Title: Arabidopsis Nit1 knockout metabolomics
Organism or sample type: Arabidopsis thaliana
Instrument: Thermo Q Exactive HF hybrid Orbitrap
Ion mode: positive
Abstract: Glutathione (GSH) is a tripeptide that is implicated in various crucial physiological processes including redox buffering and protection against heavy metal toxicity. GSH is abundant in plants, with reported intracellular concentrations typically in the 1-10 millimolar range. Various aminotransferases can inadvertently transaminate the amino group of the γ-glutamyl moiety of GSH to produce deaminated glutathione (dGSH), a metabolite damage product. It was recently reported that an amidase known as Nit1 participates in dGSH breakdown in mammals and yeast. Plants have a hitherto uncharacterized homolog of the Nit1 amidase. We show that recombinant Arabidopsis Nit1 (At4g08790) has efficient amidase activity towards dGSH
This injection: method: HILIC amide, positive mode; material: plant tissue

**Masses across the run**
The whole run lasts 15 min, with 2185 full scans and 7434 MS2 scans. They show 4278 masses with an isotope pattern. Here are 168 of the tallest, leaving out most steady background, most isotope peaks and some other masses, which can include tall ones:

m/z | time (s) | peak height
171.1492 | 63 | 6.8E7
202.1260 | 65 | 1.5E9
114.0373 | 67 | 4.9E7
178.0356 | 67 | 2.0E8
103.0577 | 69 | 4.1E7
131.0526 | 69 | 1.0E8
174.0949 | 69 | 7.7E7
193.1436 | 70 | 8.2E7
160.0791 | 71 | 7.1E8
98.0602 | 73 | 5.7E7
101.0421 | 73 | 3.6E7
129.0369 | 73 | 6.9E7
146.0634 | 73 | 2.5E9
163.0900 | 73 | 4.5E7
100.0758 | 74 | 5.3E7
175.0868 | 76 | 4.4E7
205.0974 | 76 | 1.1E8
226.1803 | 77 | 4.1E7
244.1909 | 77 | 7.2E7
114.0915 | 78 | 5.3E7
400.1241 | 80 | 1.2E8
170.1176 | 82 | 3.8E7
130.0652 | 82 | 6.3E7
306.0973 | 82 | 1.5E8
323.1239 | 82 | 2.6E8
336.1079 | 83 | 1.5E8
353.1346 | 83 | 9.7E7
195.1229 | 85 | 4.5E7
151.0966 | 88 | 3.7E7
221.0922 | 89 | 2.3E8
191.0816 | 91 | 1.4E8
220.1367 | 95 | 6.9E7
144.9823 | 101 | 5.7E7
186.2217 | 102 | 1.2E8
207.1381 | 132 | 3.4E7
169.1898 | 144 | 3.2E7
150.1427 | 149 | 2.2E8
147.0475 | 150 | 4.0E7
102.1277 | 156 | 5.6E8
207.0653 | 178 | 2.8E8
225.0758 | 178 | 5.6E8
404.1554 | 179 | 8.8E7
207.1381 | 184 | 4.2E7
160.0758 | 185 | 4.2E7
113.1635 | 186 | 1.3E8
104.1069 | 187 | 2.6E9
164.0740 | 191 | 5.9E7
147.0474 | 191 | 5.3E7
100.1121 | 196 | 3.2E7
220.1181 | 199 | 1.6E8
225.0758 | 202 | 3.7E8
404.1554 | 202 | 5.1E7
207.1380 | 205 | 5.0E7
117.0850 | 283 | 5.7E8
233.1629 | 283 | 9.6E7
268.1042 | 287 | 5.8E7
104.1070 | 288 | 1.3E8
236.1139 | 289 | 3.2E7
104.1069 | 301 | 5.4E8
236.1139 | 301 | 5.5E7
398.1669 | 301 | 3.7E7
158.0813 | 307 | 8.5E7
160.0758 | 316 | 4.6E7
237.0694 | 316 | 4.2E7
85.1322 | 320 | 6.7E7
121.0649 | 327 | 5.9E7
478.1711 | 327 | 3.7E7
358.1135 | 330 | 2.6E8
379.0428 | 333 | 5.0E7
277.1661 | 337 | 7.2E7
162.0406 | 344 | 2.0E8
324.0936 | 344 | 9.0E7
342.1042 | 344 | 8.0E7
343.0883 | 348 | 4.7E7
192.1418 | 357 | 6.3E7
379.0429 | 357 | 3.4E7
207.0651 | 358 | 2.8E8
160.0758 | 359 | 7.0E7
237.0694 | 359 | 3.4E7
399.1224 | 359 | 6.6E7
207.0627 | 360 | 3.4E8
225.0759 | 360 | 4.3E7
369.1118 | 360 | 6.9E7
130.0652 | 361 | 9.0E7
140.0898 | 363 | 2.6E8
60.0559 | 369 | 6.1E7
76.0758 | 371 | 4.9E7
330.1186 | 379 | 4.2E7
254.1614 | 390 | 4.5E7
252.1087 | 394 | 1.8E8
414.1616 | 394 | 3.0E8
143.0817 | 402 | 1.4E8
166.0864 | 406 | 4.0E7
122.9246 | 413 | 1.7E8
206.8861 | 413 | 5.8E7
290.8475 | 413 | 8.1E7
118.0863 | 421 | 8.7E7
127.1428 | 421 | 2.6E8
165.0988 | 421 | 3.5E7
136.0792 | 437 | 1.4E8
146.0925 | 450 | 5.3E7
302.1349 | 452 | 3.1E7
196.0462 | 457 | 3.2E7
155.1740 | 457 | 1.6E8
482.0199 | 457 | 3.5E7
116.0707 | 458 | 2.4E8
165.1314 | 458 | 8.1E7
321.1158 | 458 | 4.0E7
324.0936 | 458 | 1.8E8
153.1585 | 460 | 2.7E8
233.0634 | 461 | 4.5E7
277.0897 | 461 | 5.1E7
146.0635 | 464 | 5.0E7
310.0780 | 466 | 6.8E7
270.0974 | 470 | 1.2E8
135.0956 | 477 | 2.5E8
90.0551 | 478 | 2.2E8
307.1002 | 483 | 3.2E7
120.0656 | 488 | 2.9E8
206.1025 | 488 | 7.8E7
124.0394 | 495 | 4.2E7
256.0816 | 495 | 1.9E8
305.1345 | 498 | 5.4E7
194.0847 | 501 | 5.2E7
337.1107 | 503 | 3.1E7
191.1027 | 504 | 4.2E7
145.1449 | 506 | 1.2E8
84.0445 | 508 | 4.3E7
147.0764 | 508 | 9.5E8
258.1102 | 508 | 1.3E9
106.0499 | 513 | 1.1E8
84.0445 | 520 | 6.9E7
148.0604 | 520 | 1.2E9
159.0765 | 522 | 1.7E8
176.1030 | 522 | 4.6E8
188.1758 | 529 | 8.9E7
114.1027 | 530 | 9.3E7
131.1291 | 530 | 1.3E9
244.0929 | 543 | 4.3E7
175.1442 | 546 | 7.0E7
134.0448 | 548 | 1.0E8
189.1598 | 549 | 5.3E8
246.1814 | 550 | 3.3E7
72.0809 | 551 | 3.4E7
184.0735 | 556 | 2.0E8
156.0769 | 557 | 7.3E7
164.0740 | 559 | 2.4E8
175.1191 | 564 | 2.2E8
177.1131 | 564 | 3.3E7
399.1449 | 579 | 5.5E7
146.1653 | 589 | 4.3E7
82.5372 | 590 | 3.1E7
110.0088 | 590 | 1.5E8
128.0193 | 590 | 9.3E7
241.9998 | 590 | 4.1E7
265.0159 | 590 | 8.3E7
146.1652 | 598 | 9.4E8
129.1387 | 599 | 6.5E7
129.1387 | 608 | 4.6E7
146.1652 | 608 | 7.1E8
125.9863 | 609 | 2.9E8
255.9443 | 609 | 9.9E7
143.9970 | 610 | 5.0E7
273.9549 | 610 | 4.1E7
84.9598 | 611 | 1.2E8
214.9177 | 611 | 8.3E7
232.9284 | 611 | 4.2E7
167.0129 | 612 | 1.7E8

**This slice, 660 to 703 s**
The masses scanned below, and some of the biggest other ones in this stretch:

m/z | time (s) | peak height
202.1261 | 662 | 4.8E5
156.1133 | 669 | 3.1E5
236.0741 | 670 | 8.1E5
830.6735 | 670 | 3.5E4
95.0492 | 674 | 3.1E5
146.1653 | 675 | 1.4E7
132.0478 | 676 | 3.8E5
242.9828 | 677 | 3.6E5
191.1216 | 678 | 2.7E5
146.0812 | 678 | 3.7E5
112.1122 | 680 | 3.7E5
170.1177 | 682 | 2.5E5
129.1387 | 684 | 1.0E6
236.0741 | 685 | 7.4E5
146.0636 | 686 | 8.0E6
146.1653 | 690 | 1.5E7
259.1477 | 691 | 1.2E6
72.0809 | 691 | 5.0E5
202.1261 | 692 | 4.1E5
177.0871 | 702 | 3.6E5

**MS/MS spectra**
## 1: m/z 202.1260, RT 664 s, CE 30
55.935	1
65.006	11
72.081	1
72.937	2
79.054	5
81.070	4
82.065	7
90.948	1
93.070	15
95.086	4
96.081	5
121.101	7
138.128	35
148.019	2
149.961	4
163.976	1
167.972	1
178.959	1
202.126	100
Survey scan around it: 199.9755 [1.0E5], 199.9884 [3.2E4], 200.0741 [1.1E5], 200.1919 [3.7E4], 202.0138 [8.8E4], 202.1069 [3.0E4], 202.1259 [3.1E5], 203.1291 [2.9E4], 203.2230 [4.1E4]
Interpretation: [M+H]+ of C10H19NOS, probably 9-methanesulfinylnonanenitrile, C[S+]([O-])CCCCCCCCC#N. (p = 0.77). Class: Sulfoxides.
Peak assignments: 65.006 CH5OS+ (C9H15N lost); 79.054 C6H7+; 81.070 C6H9+ (C4H11NOS lost); 82.065 C5H8N+ from *CCCCC#N; 93.070 C7H9+; 95.086 C7H11+ (C3H9NOS lost); 96.081 C6H10N+ from *CCCCCC#N; 121.101 C9H13+; 138.128 C9H16N+ from *CCCCCCCCC#N; 202.126 C10H20NOS+ (precursor)
Ranked candidates for C10H19NOS [M+H]+: 9-methanesulfinylnonanenitrile, C[S+]([O-])CCCCCCCCC#N (77%); none of these (23%)

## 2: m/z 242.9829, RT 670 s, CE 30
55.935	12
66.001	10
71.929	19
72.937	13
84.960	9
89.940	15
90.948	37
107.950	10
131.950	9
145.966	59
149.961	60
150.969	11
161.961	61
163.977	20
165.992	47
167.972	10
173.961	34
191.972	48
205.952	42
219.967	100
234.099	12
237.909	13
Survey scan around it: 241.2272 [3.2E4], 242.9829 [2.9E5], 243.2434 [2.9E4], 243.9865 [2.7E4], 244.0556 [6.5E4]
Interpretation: Reads as inorganic or metal-containing ion. (p = 0.80)

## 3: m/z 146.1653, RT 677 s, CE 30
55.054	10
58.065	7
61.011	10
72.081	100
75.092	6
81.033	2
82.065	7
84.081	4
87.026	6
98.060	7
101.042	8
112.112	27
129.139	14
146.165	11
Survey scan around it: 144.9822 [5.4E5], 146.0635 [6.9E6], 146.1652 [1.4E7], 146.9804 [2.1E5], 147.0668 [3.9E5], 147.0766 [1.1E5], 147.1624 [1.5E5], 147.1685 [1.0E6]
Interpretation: spermidine, C7H19N3, [M+H]+, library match (level 2). SMILES NCCCCNCCCN. Belongs to Organic nitrogen compounds / Organonitrogen compounds.
Peak assignments: 55.054 C4H7+; 58.065 C3H8N+ (C4H12N2 lost); 72.081 C4H10N+ from *CCCCN; 75.092 C3H11N2+ (C4H9N lost); 129.139 C7H17N2+ (NH3 lost); 146.165 C7H20N3+ (precursor)

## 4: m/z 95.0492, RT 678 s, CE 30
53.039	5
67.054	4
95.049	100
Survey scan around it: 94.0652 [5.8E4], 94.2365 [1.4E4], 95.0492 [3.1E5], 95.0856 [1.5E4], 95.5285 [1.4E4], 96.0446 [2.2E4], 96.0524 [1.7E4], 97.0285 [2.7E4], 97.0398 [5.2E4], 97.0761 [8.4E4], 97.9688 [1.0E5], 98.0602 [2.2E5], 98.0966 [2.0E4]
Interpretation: Composition C6H7O+; not identified further. Possibly formed in the source. (p = 1.00).
Peak assignments: 53.039 C4H5+ (C2H2O lost); 67.054 C5H7+ (CO lost); 95.049 C6H7O+ (precursor)

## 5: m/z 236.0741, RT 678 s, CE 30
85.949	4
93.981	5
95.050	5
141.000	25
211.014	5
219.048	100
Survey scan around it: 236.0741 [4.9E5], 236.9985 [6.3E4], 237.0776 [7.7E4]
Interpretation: Diphenylsulfone, O=S(=O)(c1ccccc1)c1ccccc1; C12H10O2S, [M+NH4]+. No standard was run. (p = 0.95). Class: Benzene and substituted derivatives.
Peak assignments: 95.050 C6H7O+ (C6H7NOS lost); 141.000 C6H5O2S+ from *S(=O)(=O)c1ccccc1; 219.048 C12H11O2S+ (NH3 lost)
Ranked candidates for C12H10O2S [M+NH4]+: Diphenylsulfone, O=S(=O)(c1ccccc1)c1ccccc1 (95%); none of these (5%)

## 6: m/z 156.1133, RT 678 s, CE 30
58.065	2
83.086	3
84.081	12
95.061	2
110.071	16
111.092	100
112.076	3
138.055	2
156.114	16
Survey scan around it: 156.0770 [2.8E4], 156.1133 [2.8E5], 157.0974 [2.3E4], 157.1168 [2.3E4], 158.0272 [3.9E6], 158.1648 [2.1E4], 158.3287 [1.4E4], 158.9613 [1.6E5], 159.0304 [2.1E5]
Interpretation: Composition C7H14N3O+; not identified further. (p = 0.98). Class: Carboxylic acids and derivatives.
Peak assignments: 84.081 C5H10N+ (C2H4N2O lost); 110.071 C5H8N3+ (C2H6O lost); 111.092 C6H11N2+ (CH3NO lost); 156.114 C7H14N3O+ (precursor)

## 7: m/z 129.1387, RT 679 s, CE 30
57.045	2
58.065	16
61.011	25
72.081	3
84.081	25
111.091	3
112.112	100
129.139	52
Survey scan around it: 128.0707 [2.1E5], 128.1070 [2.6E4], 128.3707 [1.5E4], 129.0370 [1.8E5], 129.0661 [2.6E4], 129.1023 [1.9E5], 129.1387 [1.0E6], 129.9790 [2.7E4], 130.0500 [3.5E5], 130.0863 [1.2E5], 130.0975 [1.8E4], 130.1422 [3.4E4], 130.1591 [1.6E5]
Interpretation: C7H17N2+; most likely C7H16N2 as [M+H]+. No structure assigned. (p = 0.93). Class: Organonitrogen compounds.
Peak assignments: 58.065 C3H8N+ (C4H9N lost); 84.081 C5H10N+ (C2H7N lost); 112.112 C7H14N+ (NH3 lost); 129.139 C7H17N2+ (precursor)
Ranked candidates for C7H16N2 [M+H]+: 3-pyrrolidin-1-ylpropan-1-amine, NCCCN1CCCC1 (23%); none of these (77%)

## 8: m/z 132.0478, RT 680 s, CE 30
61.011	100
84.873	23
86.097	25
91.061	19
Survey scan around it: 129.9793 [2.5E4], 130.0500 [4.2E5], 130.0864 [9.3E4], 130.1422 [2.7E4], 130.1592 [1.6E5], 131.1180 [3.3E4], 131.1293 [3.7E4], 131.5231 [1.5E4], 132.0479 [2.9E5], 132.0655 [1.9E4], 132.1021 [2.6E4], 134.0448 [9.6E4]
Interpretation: Composition C5H10NOS+; not identified further. (p = 0.97).
Peak assignments: 61.011 C2H5S+ (C3H5NO lost)

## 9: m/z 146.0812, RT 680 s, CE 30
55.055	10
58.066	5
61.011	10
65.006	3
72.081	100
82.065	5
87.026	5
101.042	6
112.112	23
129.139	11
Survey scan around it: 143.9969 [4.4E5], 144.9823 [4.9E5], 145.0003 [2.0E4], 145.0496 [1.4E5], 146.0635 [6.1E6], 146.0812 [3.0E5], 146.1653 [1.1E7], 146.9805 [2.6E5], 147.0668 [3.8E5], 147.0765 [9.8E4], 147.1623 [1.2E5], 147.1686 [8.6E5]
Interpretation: C6H12NO3+; most likely C6H11NO3 as [M+H]+. No structure assigned. (p = 0.95). Class: Carboxylic acids and derivatives.
Peak assignments: 55.055 C4H7+ (C2H5NO3 lost); 58.066 C3H8N+ (C3H4O3 lost); 72.081 C4H10N+ (C2H2O3 lost); 82.065 C5H8N+ (CH2O2 + H2O lost)

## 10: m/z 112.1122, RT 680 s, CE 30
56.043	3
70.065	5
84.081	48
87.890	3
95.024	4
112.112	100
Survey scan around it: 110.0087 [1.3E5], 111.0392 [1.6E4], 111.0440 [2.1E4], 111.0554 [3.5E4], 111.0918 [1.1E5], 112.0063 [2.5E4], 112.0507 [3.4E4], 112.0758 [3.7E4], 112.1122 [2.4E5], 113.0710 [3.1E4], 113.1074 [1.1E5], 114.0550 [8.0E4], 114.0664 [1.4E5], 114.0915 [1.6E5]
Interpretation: Composition C7H14N+; not identified further. (p = 1.00).
Peak assignments: 70.065 C4H8N+ (C3H6 lost); 84.081 C5H10N+ (C2H4 lost); 112.112 C7H14N+ (precursor)

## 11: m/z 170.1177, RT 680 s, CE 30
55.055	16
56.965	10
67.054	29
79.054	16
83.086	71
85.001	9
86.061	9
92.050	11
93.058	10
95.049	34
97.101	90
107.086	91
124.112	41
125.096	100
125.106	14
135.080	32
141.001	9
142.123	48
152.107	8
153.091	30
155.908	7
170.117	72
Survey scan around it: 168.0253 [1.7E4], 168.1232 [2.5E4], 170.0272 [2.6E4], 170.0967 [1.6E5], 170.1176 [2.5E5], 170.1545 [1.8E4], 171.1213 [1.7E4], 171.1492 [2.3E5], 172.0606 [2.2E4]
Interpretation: Composition C9H16NO2+; not identified further. (p = 1.00).
Peak assignments: 55.055 C4H7+ (C5H9NO2 lost); 67.054 C5H7+ (C4H9NO2 lost); 79.054 C6H7+ (C3H9NO2 lost); 83.086 C6H11+ (C3H5NO2 lost); 86.061 C4H8NO+ (C5H8O lost); 92.050 C6H6N+; 93.058 C6H7N+•; 95.049 C6H7O+ (C3H9NO lost); 97.101 C7H13+ (C2H3NO2 lost); 107.086 C8H11+ (CH5NO2 lost); 124.112 C8H14N+ (CH2O2 lost); 125.096 C8H13O+ (CH3NO lost); 135.080 C9H11O+ (H2O + NH3 lost); 142.123 C8H16NO+ (CO lost); 152.107 C9H14NO+ (H2O lost); 153.091 C9H13O2+ (NH3 lost); 170.117 C9H16NO2+ (precursor)
Ranked candidates for C9H17NO3 [M+H-H2O]+: 9-amino-9-oxononanoic acid, NC(=O)CCCCCCCC(=O)O (10%); none of these (90%)

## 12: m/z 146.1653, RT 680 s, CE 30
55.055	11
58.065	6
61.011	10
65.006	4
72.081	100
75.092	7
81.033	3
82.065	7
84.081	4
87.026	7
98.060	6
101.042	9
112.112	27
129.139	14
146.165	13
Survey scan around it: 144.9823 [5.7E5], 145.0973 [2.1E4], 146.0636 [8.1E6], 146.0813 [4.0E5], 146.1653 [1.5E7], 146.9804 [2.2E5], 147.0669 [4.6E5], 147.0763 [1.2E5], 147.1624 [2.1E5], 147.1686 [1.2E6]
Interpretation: [M+H]+ of spermidine (C7H19N3); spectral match. NCCCCNCCCN. Compound class: Organic nitrogen compounds / Organonitrogen compounds.
Peak assignments: 55.055 C4H7+; 58.065 C3H8N+ (C4H12N2 lost); 72.081 C4H10N+ from *CCCCN; 75.092 C3H11N2+ (C4H9N lost); 129.139 C7H17N2+ (NH3 lost); 146.165 C7H20N3+ (precursor)

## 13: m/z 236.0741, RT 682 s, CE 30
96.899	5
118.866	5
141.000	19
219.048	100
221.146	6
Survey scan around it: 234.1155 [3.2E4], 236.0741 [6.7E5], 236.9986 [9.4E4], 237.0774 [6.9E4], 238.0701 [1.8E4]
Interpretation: Composition C12H14NO2S+; not identified further. (p = 0.93).
Peak assignments: 141.000 C6H5O2S+ (C6H9N lost); 219.048 C12H11O2S+ (NH3 lost)

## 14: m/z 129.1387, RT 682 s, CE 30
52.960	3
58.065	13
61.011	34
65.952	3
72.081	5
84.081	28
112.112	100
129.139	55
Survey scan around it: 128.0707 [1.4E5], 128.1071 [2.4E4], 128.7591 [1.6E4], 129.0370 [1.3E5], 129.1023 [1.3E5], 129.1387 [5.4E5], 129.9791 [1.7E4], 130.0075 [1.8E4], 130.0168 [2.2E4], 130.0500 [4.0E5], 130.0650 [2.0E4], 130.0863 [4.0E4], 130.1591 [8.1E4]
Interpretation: C7H17N2+; most likely C7H16N2 as [M+H]+. No structure assigned. (p = 0.93). Class: Organonitrogen compounds.
Peak assignments: 58.065 C3H8N+ (C4H9N lost); 72.081 C4H10N+ (C3H7N lost); 84.081 C5H10N+ (C2H7N lost); 112.112 C7H14N+ (NH3 lost); 129.139 C7H17N2+ (precursor)
Ranked candidates for C7H16N2 [M+H]+: 3-pyrrolidin-1-ylpropan-1-amine, NCCCN1CCCC1 (23%); none of these (77%)

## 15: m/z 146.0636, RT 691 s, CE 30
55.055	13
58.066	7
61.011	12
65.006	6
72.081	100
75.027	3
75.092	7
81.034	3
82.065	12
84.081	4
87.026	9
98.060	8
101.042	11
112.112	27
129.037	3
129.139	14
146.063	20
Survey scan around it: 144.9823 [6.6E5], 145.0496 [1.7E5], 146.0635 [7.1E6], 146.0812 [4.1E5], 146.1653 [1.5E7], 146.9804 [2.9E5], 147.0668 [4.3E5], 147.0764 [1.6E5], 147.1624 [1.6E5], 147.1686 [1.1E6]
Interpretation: C6H12NOS+; most likely C6H11NOS as [M+H]+. No structure assigned. (p = 0.80) Class: Sulfoxides. The spectrum may be mixed.
Peak assignments: 55.055 C4H7+ (C2H5NOS lost); 58.066 C3H8N+ (C3H4OS lost); 61.011 C2H5S+ (C4H7NO lost); 65.006 CH5OS+ (C5H7N lost); 72.081 C4H10N+ (C2H2OS lost); 82.065 C5H8N+ (CH4OS lost); 87.026 C4H7S+ (C2H5NO lost); 98.060 C5H8NO+ (CH4S lost); 101.042 C5H9S+ (CH3NO lost); 146.063 C6H12NOS+ (precursor)
Ranked candidates for C6H11NOS [M+H]+: 5-methylsulfinylpentyl nitrile, C[S+]([O-])CCCCC#N (53%); none of these (47%)

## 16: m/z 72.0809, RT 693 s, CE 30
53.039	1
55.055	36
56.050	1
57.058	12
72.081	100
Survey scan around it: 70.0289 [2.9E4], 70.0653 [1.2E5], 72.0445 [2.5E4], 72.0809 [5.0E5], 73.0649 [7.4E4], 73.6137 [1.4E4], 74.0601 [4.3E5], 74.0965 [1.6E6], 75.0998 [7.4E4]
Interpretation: Composition C4H10N+; not identified further. Possibly formed in the source. (p = 1.00).
Peak assignments: 55.055 C4H7+ (NH3 lost); 72.081 C4H10N+ (precursor)

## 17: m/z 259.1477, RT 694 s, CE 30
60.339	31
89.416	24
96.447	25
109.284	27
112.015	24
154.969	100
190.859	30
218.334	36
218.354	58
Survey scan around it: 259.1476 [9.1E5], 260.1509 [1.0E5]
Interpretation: Reads as inorganic or metal-containing ion. This scan alone may not settle the call. (p = 0.78)

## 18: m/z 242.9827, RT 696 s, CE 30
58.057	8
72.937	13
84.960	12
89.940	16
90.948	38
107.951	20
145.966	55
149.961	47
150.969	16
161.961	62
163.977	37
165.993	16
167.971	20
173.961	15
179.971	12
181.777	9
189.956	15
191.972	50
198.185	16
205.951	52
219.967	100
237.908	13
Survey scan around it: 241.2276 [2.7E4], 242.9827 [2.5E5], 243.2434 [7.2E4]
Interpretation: Reads as inorganic or metal-containing ion. (p = 0.80)

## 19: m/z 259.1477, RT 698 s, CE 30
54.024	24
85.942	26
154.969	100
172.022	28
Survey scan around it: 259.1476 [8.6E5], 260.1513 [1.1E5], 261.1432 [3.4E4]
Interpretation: Reads as inorganic or metal-containing ion. This scan alone may not settle the call. (p = 0.78)

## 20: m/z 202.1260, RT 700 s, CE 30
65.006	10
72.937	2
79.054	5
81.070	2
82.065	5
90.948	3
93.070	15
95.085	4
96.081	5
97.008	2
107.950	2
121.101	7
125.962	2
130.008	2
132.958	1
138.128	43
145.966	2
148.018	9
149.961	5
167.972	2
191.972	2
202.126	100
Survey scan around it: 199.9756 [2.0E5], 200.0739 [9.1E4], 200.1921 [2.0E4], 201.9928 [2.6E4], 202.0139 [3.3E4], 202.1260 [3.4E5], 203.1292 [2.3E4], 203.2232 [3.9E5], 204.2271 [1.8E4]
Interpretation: [M+H]+ of C10H19NOS, probably 9-methanesulfinylnonanenitrile, C[S+]([O-])CCCCCCCCC#N. (p = 0.74). Class: Sulfoxides.
Peak assignments: 65.006 CH5OS+ (C9H15N lost); 79.054 C6H7+; 81.070 C6H9+ (C4H11NOS lost); 82.065 C5H8N+ from *CCCCC#N; 93.070 C7H9+; 95.085 C7H11+ (C3H9NOS lost); 96.081 C6H10N+ from *CCCCCC#N; 121.101 C9H13+; 138.128 C9H16N+ from *CCCCCCCCC#N; 202.126 C10H20NOS+ (precursor)
Ranked candidates for C10H19NOS [M+H]+: 9-methanesulfinylnonanenitrile, C[S+]([O-])CCCCCCCCC#N (74%); none of these (26%)

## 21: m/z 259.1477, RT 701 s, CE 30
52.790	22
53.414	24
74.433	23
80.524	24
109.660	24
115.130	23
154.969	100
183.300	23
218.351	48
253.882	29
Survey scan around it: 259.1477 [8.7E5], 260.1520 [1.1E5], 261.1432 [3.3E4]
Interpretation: Reads as inorganic or metal-containing ion. This scan alone may not settle the call. (p = 0.78)

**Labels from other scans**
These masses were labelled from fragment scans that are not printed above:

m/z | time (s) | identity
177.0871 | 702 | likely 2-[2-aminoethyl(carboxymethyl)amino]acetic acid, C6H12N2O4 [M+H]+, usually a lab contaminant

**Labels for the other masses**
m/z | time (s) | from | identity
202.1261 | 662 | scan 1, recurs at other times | likely 9-methanesulfinylnonanenitrile, C10H19NOS [M+H]+ (perhaps background, or a peak's tail)
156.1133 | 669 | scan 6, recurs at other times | C7H14N3O+ (perhaps background, or a peak's tail)
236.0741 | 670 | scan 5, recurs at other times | Diphenylsulfone, C12H10O2S [M+NH4]+, usually a lab contaminant (perhaps background, or a peak's tail)
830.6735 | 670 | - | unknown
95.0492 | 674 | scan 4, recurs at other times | C6H7O+ (perhaps background, or a peak's tail)
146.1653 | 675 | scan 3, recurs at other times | putatively spermidine, C7H19N3 [M+H]+ (perhaps background, or a peak's tail)
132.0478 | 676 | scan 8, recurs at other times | C5H10NOS+ (perhaps background, or a peak's tail)
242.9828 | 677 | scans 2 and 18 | probably an inorganic or metal-containing ion
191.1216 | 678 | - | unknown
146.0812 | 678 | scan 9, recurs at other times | probably C6H11NO3 [M+H]+ (perhaps background, or a peak's tail)
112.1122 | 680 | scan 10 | C7H14N+
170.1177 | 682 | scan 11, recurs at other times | C9H16NO2+ (perhaps background, or a peak's tail)
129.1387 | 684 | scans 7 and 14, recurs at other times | probably C7H16N2 [M+H]+ (perhaps background, or a peak's tail)
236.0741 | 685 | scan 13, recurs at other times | C12H14NO2S+ (perhaps background, or a peak's tail)
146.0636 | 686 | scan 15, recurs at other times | probably C6H11NOS [M+H]+ (the spectrum may be mixed) (perhaps background, or a peak's tail)
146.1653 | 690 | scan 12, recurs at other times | putatively spermidine, C7H19N3 [M+H]+ (perhaps background, or a peak's tail)
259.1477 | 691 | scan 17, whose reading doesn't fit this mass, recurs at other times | unknown (perhaps background, or a peak's tail)
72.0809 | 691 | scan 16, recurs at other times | C4H10N+ (perhaps background, or a peak's tail)
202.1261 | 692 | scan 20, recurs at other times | likely 9-methanesulfinylnonanenitrile, C10H19NOS [M+H]+ (perhaps background, or a peak's tail)